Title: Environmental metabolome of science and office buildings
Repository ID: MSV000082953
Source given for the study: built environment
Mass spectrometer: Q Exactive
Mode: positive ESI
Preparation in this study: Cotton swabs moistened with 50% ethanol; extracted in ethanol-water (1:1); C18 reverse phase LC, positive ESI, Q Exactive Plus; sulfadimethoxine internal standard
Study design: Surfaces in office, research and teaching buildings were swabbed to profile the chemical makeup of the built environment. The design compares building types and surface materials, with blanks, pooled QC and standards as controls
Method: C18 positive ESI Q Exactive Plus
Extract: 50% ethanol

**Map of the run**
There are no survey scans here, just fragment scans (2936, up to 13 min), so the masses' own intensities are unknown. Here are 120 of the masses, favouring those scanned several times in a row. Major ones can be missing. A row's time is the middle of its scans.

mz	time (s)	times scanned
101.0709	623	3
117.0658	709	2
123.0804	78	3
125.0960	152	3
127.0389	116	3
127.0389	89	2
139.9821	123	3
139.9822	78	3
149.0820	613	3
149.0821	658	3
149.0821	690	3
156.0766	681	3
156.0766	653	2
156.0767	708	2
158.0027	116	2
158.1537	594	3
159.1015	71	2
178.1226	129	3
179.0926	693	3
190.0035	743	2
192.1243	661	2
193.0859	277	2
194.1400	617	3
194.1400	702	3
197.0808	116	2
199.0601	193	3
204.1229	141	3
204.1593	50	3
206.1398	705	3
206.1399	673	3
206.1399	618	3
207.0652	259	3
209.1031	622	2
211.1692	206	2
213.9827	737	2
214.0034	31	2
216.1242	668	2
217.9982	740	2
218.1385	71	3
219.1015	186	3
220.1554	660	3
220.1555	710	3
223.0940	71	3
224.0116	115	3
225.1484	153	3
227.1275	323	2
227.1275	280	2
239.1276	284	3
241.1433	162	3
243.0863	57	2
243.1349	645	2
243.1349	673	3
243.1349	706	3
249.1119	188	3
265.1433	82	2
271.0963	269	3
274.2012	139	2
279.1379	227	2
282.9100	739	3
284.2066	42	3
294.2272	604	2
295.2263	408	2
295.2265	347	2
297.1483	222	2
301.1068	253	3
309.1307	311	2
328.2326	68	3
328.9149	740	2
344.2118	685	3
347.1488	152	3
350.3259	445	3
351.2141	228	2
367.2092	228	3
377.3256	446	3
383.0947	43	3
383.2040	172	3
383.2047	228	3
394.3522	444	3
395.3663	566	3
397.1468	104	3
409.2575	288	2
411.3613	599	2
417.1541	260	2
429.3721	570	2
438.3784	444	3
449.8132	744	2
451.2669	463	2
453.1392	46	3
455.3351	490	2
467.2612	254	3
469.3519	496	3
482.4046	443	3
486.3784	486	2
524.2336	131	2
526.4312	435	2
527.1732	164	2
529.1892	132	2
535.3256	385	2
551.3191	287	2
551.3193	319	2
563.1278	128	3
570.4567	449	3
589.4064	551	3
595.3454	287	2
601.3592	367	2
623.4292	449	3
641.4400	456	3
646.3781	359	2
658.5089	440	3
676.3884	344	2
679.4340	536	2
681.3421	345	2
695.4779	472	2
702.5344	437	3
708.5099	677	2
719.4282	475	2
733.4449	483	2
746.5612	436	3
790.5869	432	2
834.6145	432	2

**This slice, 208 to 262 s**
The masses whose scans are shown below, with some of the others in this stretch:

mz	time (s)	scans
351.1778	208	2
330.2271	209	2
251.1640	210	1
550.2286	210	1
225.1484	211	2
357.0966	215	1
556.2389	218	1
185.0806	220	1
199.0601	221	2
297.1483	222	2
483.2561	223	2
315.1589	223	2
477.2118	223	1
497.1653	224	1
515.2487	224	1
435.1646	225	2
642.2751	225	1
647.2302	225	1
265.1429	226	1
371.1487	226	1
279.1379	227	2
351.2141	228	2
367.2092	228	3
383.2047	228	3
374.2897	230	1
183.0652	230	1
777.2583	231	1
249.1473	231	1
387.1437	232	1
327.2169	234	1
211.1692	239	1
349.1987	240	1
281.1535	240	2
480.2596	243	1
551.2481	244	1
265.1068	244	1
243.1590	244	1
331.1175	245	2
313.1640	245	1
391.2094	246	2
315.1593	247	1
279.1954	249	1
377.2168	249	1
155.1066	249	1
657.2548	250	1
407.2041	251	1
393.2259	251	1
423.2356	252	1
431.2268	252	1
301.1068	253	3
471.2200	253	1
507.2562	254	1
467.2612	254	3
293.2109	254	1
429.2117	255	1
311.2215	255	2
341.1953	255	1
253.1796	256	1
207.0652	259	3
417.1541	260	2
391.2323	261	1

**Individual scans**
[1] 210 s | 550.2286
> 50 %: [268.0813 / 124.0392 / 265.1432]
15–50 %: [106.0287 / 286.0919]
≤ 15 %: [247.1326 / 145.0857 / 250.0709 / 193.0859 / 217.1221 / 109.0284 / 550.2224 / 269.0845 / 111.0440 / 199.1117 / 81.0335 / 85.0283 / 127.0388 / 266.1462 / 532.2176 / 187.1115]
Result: Composition C27H36NO11+; not identified further. Confidence 0.98.
Peak assignments: 81.0335 = C5H5O+ | 85.0283 = C4H5O2+ | 106.0287 = C6H4NO+ | 109.0284 = C6H5O2+ | 111.0440 = C6H7O2+ | 124.0392 = C6H6NO2+ | 127.0388 = C6H7O3+ | 145.0857 = C7H13O3+ | 187.1115 = C13H15O+ | 193.0859 = C11H13O3+ | 199.1117 = C14H15O+ | 217.1221 = C14H17O2+ | 247.1326 = C15H19O3+ | 250.0709 = C12H12NO5+ | 265.1432 = C15H21O4+ | 268.0813 = C12H14NO6+ | 286.0919 = C12H16NO7+ | 532.2176 = C27H34NO10+ (H2O lost) | 550.2224 = C27H36NO11+ (precursor)

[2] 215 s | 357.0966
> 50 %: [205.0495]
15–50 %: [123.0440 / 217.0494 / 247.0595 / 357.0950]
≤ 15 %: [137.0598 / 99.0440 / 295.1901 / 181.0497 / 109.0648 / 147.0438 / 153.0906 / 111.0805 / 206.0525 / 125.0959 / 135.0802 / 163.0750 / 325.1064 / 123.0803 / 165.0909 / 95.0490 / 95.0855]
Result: Composition C19H17O7+; not identified further. Confidence 1.00. Class: Flavonoids.
Peak assignments: 95.0490 = C6H7O+ | 95.0855 = C7H11+ | 99.0440 = C5H7O2+ | 109.0648 = C7H9O+ | 111.0805 = C7H11O+ | 123.0440 = C7H7O2+ | 135.0802 = C9H11O+ | 137.0598 = C8H9O2+ | 147.0438 = C9H7O2+ | 163.0750 = C10H11O2+ | 181.0497 = C9H9O4+ | 205.0495 = C11H9O4+ | 217.0494 = C12H9O4+ | 247.0595 = C13H11O5+ | 357.0950 = C19H17O7+ (precursor)

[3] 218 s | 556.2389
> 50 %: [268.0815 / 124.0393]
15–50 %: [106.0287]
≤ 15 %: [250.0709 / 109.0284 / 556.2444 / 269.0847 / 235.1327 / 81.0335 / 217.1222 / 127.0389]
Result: Formula candidates: C26H38NO12+, score 0.89. The first would be C26H34O12 as [M+NH4]+. Assuming C26H38NO12+: fragments: 268.0815 C12H14NO6+, 250.0709 C12H12NO5+, 235.1327 C14H19O3+, 217.1222 C14H17O2+, 127.0389 C6H7O3+, 109.0284 C6H5O2+, 81.0335 C5H5O+.

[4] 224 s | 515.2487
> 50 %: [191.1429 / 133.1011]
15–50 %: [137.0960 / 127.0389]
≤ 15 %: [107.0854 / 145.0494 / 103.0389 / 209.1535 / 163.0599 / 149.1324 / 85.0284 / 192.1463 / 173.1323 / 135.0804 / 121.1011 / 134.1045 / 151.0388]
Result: Composition C25H39O11+; not identified further. Confidence 1.00. Class: Saccharolipids.
Peak assignments: 85.0284 = C4H5O2+ | 103.0389 = C4H7O3+ | 107.0854 = C8H11+ | 127.0389 = C6H7O3+ | 133.1011 = C10H13+ | 135.0804 = C9H11O+ | 137.0960 = C9H13O+ | 145.0494 = C6H9O4+ | 149.1324 = C11H17+ | 151.0388 = C8H7O3+ | 163.0599 = C6H11O5+ | 173.1323 = C13H17+ | 191.1429 = C13H19O+ | 209.1535 = C13H21O2+

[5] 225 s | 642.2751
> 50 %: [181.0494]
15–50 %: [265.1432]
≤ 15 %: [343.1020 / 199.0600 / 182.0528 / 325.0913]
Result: [M+NH4]+ of C30H40O14; a weak lead is COc1cc(C(=O)OCC2OC(OC3CC4(C)COC(C)(C3)C4(O)C=CC(C)=CC(=O)O)C(O)C(O)C2O)cc(OC)c1O or something close to it. Confidence 0.57.
Peak assignments: 181.0494 = C9H9O4+ | 199.0600 = C9H11O5+ | 265.1432 = C15H21O4+ | 325.0913 = C15H17O8+ | 343.1020 = C15H19O9+

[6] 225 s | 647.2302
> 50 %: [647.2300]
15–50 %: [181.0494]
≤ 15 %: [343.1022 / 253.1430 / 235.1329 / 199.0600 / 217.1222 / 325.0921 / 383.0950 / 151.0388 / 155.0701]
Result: Comes out with scan 5, and the two masses fit one molecule, C30H40O14, as [M+NH4]+ there and [M+Na]+ here. So this ion is probably C30H40NaO14+.
Structure candidates for C30H40O14 [M+Na]+, most likely first: COc1cc(C(=O)OCC2OC(OC3CC4(C)COC(C)(C3)C4(O)C=CC(C)=CC(=O)O)C(O)C(O)C2O)cc(OC)c1O: 0.40 | other: 0.60
Peak assignments: 151.0388 = C8H7O3+ | 155.0701 = C8H11O3+ | 181.0494 = C9H9O4+ | 199.0600 = C9H11O5+ | 217.1222 = C14H17O2+ | 235.1329 = C14H19O3+ | 253.1430 = C14H21O4+ | 325.0921 = C15H17O8+ | 343.1022 = C15H19O9+ | 383.0950 = C15H20NaO10+ | 647.2300 = C30H40NaO14+ (precursor)

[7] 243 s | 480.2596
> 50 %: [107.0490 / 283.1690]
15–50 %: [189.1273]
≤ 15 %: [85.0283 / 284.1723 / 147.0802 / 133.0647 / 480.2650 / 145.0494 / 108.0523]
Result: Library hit: 2-[1,7-bis(4-hydroxyphenyl)heptan-3-yloxy]-6-(hydroxymethyl)oxane-3,4,5-triol; C25H34O8; [M+NH4]+; OCC1OC(OC(CCCCc2ccc(O)cc2)CCc2ccc(O)cc2)C(O)C(O)C1O. Isomers are not excluded. (Phenylpropanoids and polyketides / Diarylheptanoids).
Peak assignments: 85.0283 = C4H5O2+ | 107.0490 = C7H7O+ | 133.0647 = C9H9O+ | 145.0494 = C6H9O4+ | 147.0802 = C10H11O+ | 189.1273 = C13H17O+ | 283.1690 = C19H23O2+

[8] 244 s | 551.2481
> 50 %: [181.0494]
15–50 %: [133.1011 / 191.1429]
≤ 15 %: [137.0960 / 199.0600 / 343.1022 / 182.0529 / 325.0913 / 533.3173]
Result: C28H39O11+; most likely C28H38O11 as [M+H]+. No structure assigned. Confidence 0.96. Class: Tannins.
Structure candidates for C28H38O11 [M+H]+, most likely first: COc1cc(C(=O)OCC2OC(OC(C)C=CC3C(C)=CC(=O)CC3(C)C)C(O)C(O)C2O)cc(OC)c1O (in silico): 0.22 | other: 0.78
Peak assignments: 133.1011 = C10H13+ | 137.0960 = C9H13O+ | 181.0494 = C9H9O4+ | 191.1429 = C13H19O+ | 199.0600 = C9H11O5+ | 325.0913 = C15H17O8+ | 343.1022 = C15H19O9+

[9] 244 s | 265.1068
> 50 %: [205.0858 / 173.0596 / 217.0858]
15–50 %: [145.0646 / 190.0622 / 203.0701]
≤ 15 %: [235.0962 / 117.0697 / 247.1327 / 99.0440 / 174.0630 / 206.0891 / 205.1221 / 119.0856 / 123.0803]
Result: Composition C14H17O5+; not identified further. Confidence 1.00.
Peak assignments: 99.0440 = C5H7O2+ | 117.0697 = C9H9+ | 119.0856 = C9H11+ | 145.0646 = C10H9O+ | 173.0596 = C11H9O2+ (C3H8O3 lost) | 190.0622 = C11H10O3+• | 203.0701 = C12H11O3+ (C2H6O2 lost) | 205.0858 = C12H13O3+ (C2H4O2 lost) | 217.0858 = C13H13O3+ (CH4O2 lost) | 235.0962 = C13H15O4+ (CH2O lost)

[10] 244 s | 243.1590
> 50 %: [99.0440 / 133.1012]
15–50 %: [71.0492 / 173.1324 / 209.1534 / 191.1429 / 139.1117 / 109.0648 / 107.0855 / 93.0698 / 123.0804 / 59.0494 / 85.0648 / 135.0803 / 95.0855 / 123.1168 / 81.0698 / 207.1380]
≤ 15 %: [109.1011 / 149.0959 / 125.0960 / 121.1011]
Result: C13H23O4+; most likely C13H22O4 as [M+H]+. No structure assigned. Confidence 0.89.
Peak assignments: 59.0494 = C3H7O+ | 71.0492 = C4H7O+ | 81.0698 = C6H9+ | 85.0648 = C5H9O+ | 93.0698 = C7H9+ | 95.0855 = C7H11+ | 99.0440 = C5H7O2+ | 107.0855 = C8H11+ | 109.0648 = C7H9O+ | 109.1011 = C8H13+ | 123.1168 = C9H15+ | 133.1012 = C10H13+ | 139.1117 = C9H15O+ | 149.0959 = C10H13O+ | 207.1380 = C13H19O2+ (2 H2O lost)

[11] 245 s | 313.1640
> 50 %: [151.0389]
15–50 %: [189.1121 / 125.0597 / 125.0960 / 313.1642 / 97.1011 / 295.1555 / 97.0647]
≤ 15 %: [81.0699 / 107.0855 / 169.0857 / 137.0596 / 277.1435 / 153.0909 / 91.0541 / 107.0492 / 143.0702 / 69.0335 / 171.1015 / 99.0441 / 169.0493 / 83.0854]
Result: C16H25O6+; most likely C16H24O6 as [M+H]+. No structure assigned. Confidence 0.84.
Peak assignments: 69.0335 = C4H5O+ | 81.0699 = C6H9+ | 83.0854 = C6H11+ | 91.0541 = C7H7+ | 97.0647 = C6H9O+ | 97.1011 = C7H13+ | 99.0441 = C5H7O2+ | 107.0492 = C7H7O+ | 107.0855 = C8H11+ | 125.0597 = C7H9O2+ | 137.0596 = C8H9O2+ | 143.0702 = C7H11O3+ | 151.0389 = C8H7O3+ | 153.0909 = C9H13O2+ | 169.0493 = C8H9O4+ | 169.0857 = C9H13O3+ | 171.1015 = C9H15O3+ | 189.1121 = C9H17O4+ | 277.1435 = C16H21O4+ (2 H2O lost) | 313.1642 = C16H25O6+ (precursor)

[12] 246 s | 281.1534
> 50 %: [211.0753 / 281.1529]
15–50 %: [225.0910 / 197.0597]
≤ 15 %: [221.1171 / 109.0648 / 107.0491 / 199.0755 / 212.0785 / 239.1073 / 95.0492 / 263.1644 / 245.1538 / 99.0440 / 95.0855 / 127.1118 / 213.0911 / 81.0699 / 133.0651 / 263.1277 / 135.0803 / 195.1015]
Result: C19H21O2+; most likely C19H20O2 as [M+H]+. No structure assigned. Confidence 0.96.
Structure candidates for C19H20O2 [M+H]+, most likely first: Oc1ccc2cc1Oc1ccc(cc1)CCCC=CCC2: 0.37 | CC1(C2CC2)c2cc(ccc2O)CCc2ccc(O)c1c2: 0.04 | other: 0.59
Peak assignments: 81.0699 = C6H9+ | 95.0492 = C6H7O+ | 95.0855 = C7H11+ | 99.0440 = C5H7O2+ | 107.0491 = C7H7O+ | 109.0648 = C7H9O+ | 127.1118 = C8H15O+ | 133.0651 = C9H9O+ | 135.0803 = C9H11O+ | 197.0597 = C13H9O2+ (C6H12 lost) | 199.0755 = C13H11O2+ (C6H10 lost) | 211.0753 = C14H11O2+ (C5H10 lost) | 213.0911 = C14H13O2+ (C5H8 lost) | 225.0910 = C15H13O2+ (C4H8 lost) | 239.1073 = C16H15O2+ (C3H6 lost) | 281.1529 = C19H21O2+ (precursor)

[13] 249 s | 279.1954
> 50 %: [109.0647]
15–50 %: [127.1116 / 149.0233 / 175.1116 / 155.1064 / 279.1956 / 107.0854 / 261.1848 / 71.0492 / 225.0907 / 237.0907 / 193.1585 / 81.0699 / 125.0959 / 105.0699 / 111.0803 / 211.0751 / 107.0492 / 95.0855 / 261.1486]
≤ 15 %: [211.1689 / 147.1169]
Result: Composition C17H27O3+; not identified further. Confidence 0.99.
Peak assignments: 71.0492 = C4H7O+ | 81.0699 = C6H9+ | 95.0855 = C7H11+ | 105.0699 = C8H9+ | 107.0492 = C7H7O+ | 107.0854 = C8H11+ | 109.0647 = C7H9O+ | 111.0803 = C7H11O+ | 127.1116 = C8H15O+ | 147.1169 = C11H15+ | 155.1064 = C9H15O2+ | 175.1116 = C12H15O+ | 193.1585 = C13H21O+ (C4H6O2 lost) | 211.1689 = C13H23O2+ (C4H4O lost) | 261.1848 = C17H25O2+ (H2O lost) | 279.1956 = C17H27O3+ (precursor)

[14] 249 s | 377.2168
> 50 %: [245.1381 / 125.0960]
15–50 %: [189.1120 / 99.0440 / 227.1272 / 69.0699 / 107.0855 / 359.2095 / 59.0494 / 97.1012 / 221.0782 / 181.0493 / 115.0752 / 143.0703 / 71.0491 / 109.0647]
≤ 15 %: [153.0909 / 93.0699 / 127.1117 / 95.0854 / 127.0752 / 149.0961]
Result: Best ion formula, uncertain: C18H33O8+. Another ion of the same compound would help confirm this. Confidence 0.77.
Peak assignments: 59.0494 = C3H7O+ | 69.0699 = C5H9+ | 71.0491 = C4H7O+ | 93.0699 = C7H9+ | 95.0854 = C7H11+ | 97.1012 = C7H13+ | 99.0440 = C5H7O2+ | 107.0855 = C8H11+ | 109.0647 = C7H9O+ | 115.0752 = C6H11O2+ | 127.0752 = C7H11O2+ | 127.1117 = C8H15O+ | 143.0703 = C7H11O3+ | 149.0961 = C10H13O+ | 153.0909 = C9H13O2+ | 181.0493 = C9H9O4+ | 189.1120 = C9H17O4+ | 227.1272 = C12H19O4+ | 245.1381 = C12H21O5+

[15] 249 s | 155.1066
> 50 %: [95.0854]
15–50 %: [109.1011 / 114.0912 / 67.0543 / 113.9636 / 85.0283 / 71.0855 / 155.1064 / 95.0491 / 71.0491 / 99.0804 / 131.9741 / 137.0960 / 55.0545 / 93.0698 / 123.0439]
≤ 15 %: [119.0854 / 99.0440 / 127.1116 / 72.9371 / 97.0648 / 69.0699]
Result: Composition C9H15O2+; not identified further. Confidence 1.00.
Structure candidates, most likely first: 5-pentyl-3H-furan-2-one, CCCCCC1=CCC(=O)O1 as [M+H]+: 0.10 | 4-oxononanoic acid, CCCCCC(=O)CCC(=O)O as [M+H-H2O]+: 0.06 | other: 0.84
Peak assignments: 55.0545 = C4H7+ | 67.0543 = C5H7+ (C4H8O2 lost) | 69.0699 = C5H9+ (C4H6O2 lost) | 71.0491 = C4H7O+ (C5H8O lost) | 71.0855 = C5H11+ (C4H4O2 lost) | 85.0283 = C4H5O2+ (C5H10 lost) | 93.0698 = C7H9+ (C2H6O2 lost) | 95.0491 = C6H7O+ (C3H8O lost) | 95.0854 = C7H11+ (C2H4O2 lost) | 97.0648 = C6H9O+ (C3H6O lost) | 99.0440 = C5H7O2+ (C4H8 lost) | 99.0804 = C6H11O+ (C3H4O lost) | 109.1011 = C8H13+ (CH2O2 lost) | 119.0854 = C9H11+ (2 H2O lost) | 127.1116 = C8H15O+ (CO lost) | 137.0960 = C9H13O+ (H2O lost) | 155.1064 = C9H15O2+ (precursor)

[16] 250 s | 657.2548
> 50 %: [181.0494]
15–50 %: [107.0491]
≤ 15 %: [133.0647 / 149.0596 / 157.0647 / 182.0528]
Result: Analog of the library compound (O=C(CCc1ccc(O)cc1)CC(CCc1ccc(O)cc1)OC1OC(COC(=O)C=Cc2ccc(O)cc2)C(O)C(O)C1O); mass difference +34.0055, +H2O2. (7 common, 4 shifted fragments) So [M+H]+ of C34H40O13. Likely change: two hydroxyls across a double bond. The link is tentative.
Peak assignments: 107.0491 = C7H7O+ | 133.0647 = C9H9O+ | 149.0596 = C9H9O2+ | 157.0647 = C11H9O+ | 181.0494 = C9H9O4+

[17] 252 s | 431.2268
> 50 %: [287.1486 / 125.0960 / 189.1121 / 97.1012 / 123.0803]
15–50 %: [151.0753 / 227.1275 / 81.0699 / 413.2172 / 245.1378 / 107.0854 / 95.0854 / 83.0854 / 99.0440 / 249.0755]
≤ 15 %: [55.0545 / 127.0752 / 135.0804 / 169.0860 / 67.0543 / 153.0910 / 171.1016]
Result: Composition C21H35O9+; not identified further. Confidence 0.97.
Peak assignments: 55.0545 = C4H7+ | 67.0543 = C5H7+ | 81.0699 = C6H9+ | 83.0854 = C6H11+ | 95.0854 = C7H11+ | 97.1012 = C7H13+ | 99.0440 = C5H7O2+ | 107.0854 = C8H11+ | 127.0752 = C7H11O2+ | 135.0804 = C9H11O+ | 151.0753 = C9H11O2+ | 153.0910 = C9H13O2+ | 169.0860 = C9H13O3+ | 171.1016 = C9H15O3+ | 189.1121 = C9H17O4+ | 227.1275 = C12H19O4+ | 245.1378 = C12H21O5+ | 287.1486 = C14H23O6+ | 413.2172 = C21H33O8+ (H2O lost)

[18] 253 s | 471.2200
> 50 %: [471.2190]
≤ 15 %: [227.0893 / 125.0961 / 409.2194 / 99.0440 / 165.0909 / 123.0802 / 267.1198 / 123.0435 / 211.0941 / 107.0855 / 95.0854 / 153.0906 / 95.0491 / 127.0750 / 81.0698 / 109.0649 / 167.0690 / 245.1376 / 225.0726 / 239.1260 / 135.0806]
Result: C21H36NaO10+; most likely C21H36O10 as [M+Na]+. No structure assigned. Confidence 0.93.
Peak assignments: 81.0698 = C6H9+ | 95.0491 = C6H7O+ | 95.0854 = C7H11+ | 99.0440 = C5H7O2+ | 107.0855 = C8H11+ | 109.0649 = C7H9O+ | 123.0435 = C7H7O2+ | 127.0750 = C7H11O2+ | 135.0806 = C9H11O+ | 153.0906 = C9H13O2+ | 165.0909 = C10H13O2+ | 211.0941 = C9H16NaO4+ | 225.0726 = C9H14NaO5+ | 227.0893 = C9H16NaO5+ | 239.1260 = C11H20NaO4+ | 245.1376 = C12H21O5+ | 267.1198 = C12H20NaO5+ | 409.2194 = C20H34NaO7+ (CH2O3 lost) | 471.2190 = C21H36NaO10+ (precursor)

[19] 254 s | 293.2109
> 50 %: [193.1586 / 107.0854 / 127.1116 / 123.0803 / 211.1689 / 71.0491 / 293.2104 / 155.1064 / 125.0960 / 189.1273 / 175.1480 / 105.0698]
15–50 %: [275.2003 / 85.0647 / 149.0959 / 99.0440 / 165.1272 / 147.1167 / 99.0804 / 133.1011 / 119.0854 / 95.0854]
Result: Composition C18H29O3+; not identified further. Confidence 1.00.
Peak assignments: 71.0491 = C4H7O+ | 85.0647 = C5H9O+ | 95.0854 = C7H11+ | 99.0440 = C5H7O2+ | 99.0804 = C6H11O+ | 105.0698 = C8H9+ | 107.0854 = C8H11+ | 119.0854 = C9H11+ | 127.1116 = C8H15O+ | 133.1011 = C10H13+ | 147.1167 = C11H15+ | 149.0959 = C10H13O+ | 155.1064 = C9H15O2+ | 165.1272 = C11H17O+ | 175.1480 = C13H19+ | 189.1273 = C13H17O+ | 193.1586 = C13H21O+ | 211.1689 = C13H23O2+ (C5H6O lost) | 275.2003 = C18H27O2+ (H2O lost) | 293.2104 = C18H29O3+ (precursor)

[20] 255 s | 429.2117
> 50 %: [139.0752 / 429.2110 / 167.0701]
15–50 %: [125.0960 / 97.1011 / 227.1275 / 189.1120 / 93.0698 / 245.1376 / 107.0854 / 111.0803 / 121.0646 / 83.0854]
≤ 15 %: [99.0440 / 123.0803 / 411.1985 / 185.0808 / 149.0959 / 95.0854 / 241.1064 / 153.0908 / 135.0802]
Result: Composition C21H33O9+; not identified further. Confidence 0.95.
Peak assignments: 83.0854 = C6H11+ | 93.0698 = C7H9+ | 95.0854 = C7H11+ | 97.1011 = C7H13+ | 99.0440 = C5H7O2+ | 107.0854 = C8H11+ | 111.0803 = C7H11O+ | 121.0646 = C8H9O+ | 135.0802 = C9H11O+ | 139.0752 = C8H11O2+ | 149.0959 = C10H13O+ | 153.0908 = C9H13O2+ | 167.0701 = C9H11O3+ | 185.0808 = C9H13O4+ | 189.1120 = C9H17O4+ | 227.1275 = C12H19O4+ | 241.1064 = C12H17O5+ | 245.1376 = C12H21O5+ | 429.2110 = C21H33O9+ (precursor)

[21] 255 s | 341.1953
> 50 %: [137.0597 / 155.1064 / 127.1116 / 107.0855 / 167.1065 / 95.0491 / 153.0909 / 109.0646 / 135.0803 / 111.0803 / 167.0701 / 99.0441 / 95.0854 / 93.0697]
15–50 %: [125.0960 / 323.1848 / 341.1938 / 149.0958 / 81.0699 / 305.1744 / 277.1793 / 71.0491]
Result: Composition C18H29O6+; not identified further. Confidence 0.94.
Peak assignments: 71.0491 = C4H7O+ | 81.0699 = C6H9+ | 93.0697 = C7H9+ | 95.0491 = C6H7O+ | 95.0854 = C7H11+ | 99.0441 = C5H7O2+ | 107.0855 = C8H11+ | 109.0646 = C7H9O+ | 111.0803 = C7H11O+ | 127.1116 = C8H15O+ | 135.0803 = C9H11O+ | 137.0597 = C8H9O2+ | 149.0958 = C10H13O+ | 153.0909 = C9H13O2+ | 155.1064 = C9H15O2+ | 167.0701 = C9H11O3+ | 167.1065 = C10H15O2+ | 277.1793 = C17H25O3+ (CH2O2 + H2O lost) | 305.1744 = C18H25O4+ (2 H2O lost) | 323.1848 = C18H27O5+ (H2O lost) | 341.1938 = C18H29O6+ (precursor)

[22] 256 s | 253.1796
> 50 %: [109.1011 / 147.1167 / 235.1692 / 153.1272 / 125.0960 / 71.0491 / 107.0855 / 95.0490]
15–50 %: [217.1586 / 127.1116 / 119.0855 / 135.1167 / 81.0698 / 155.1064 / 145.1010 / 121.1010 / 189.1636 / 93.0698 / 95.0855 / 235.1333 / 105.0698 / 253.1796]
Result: Composition C15H25O3+; not identified further. Confidence 1.00.
Peak assignments: 71.0491 = C4H7O+ | 81.0698 = C6H9+ | 93.0698 = C7H9+ | 95.0490 = C6H7O+ | 95.0855 = C7H11+ | 105.0698 = C8H9+ | 107.0855 = C8H11+ | 109.1011 = C8H13+ | 119.0855 = C9H11+ | 127.1116 = C8H15O+ | 135.1167 = C10H15+ | 147.1167 = C11H15+ | 153.1272 = C10H17O+ | 155.1064 = C9H15O2+ (C6H10O lost) | 189.1636 = C14H21+ (CH2O2 + H2O lost) | 217.1586 = C15H21O+ (2 H2O lost) | 235.1692 = C15H23O2+ (H2O lost) | 253.1796 = C15H25O3+ (precursor)

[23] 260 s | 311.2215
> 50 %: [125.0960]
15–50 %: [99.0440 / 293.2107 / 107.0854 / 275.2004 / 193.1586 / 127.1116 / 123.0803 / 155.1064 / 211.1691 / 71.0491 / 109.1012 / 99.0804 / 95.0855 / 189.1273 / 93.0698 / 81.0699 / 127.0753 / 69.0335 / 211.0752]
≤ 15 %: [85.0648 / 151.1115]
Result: Composition C18H31O4+; not identified further. Confidence 1.00.
Peak assignments: 69.0335 = C4H5O+ | 71.0491 = C4H7O+ | 81.0699 = C6H9+ | 85.0648 = C5H9O+ | 93.0698 = C7H9+ | 95.0855 = C7H11+ | 99.0440 = C5H7O2+ | 99.0804 = C6H11O+ | 107.0854 = C8H11+ | 109.1012 = C8H13+ | 127.0753 = C7H11O2+ | 127.1116 = C8H15O+ | 151.1115 = C10H15O+ | 155.1064 = C9H15O2+ | 193.1586 = C13H21O+ | 211.1691 = C13H23O2+ | 275.2004 = C18H27O2+ (2 H2O lost) | 293.2107 = C18H29O3+ (H2O lost)

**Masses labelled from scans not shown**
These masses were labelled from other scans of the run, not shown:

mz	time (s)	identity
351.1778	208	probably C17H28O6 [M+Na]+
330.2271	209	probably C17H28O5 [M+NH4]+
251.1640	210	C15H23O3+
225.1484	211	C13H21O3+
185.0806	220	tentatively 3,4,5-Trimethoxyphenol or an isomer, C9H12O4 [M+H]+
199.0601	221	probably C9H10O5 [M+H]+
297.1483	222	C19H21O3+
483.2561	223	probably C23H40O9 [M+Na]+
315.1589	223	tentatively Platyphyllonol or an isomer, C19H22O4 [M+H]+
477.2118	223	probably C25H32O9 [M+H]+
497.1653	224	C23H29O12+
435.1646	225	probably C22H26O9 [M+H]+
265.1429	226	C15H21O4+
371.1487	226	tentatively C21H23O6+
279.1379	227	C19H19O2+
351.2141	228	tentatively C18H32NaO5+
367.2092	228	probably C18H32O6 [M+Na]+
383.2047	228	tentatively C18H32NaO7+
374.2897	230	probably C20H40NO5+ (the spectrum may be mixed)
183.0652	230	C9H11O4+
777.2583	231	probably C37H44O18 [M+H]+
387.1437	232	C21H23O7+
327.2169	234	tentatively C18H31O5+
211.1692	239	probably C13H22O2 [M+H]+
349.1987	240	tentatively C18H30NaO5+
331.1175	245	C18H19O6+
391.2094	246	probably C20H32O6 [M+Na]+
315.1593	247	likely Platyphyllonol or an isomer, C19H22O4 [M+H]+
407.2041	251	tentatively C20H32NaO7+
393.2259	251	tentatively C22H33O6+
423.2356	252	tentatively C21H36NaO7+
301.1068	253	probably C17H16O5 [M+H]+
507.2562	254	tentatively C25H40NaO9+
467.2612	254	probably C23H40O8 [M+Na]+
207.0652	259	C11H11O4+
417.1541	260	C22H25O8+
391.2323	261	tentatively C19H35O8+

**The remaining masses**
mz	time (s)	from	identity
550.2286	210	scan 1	C27H36NO11+
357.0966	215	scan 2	C19H17O7+
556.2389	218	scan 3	not assigned
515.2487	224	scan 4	C25H39O11+
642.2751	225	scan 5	tentatively COc1cc(C(=O)OCC2OC(OC3CC4(C)COC(C)(C3)C4(O)C=CC(C)=CC(=O)O)C(O)C(O)C2O)cc(OC)c1O or an isomer, C30H40O14 [M+NH4]+
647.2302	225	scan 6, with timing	probably [M+Na]+ of the molecule that gives 642.2751 (C30H40O14)
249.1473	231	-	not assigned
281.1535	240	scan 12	probably C19H20O2 [M+H]+
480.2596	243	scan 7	putatively 2-[1,7-bis(4-hydroxyphenyl)heptan-3-yloxy]-6-(hydroxymethyl)oxane-3,4,5-triol or an isomer, C25H34O8 [M+NH4]+
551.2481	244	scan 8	probably C28H38O11 [M+H]+
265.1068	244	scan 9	C14H17O5+
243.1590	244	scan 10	probably C13H22O4 [M+H]+
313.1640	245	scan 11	probably C16H24O6 [M+H]+
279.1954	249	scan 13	C17H27O3+
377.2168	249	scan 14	tentatively C18H33O8+
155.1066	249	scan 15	C9H15O2+
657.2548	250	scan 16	probably C34H40O13 [M+H]+
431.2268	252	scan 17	C21H35O9+
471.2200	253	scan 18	probably C21H36O10 [M+Na]+
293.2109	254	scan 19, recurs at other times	C18H29O3+ (perhaps background, or a peak's tail)
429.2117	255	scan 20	C21H33O9+
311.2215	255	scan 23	C18H31O4+
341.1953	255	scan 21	C18H29O6+
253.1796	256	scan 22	C15H25O3+

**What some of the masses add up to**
- At 225 s, 2 masses probably come from one molecule, tentatively COc1cc(C(=O)OCC2OC(OC3CC4(C)COC(C)(C3)C4(O)C=CC(C)=CC(=O)O)C(O)C(O)C2O)cc(OC)c1O or an isomer (C30H40O14): 642.2751 [M+NH4]+ and 647.2302 [M+Na]+.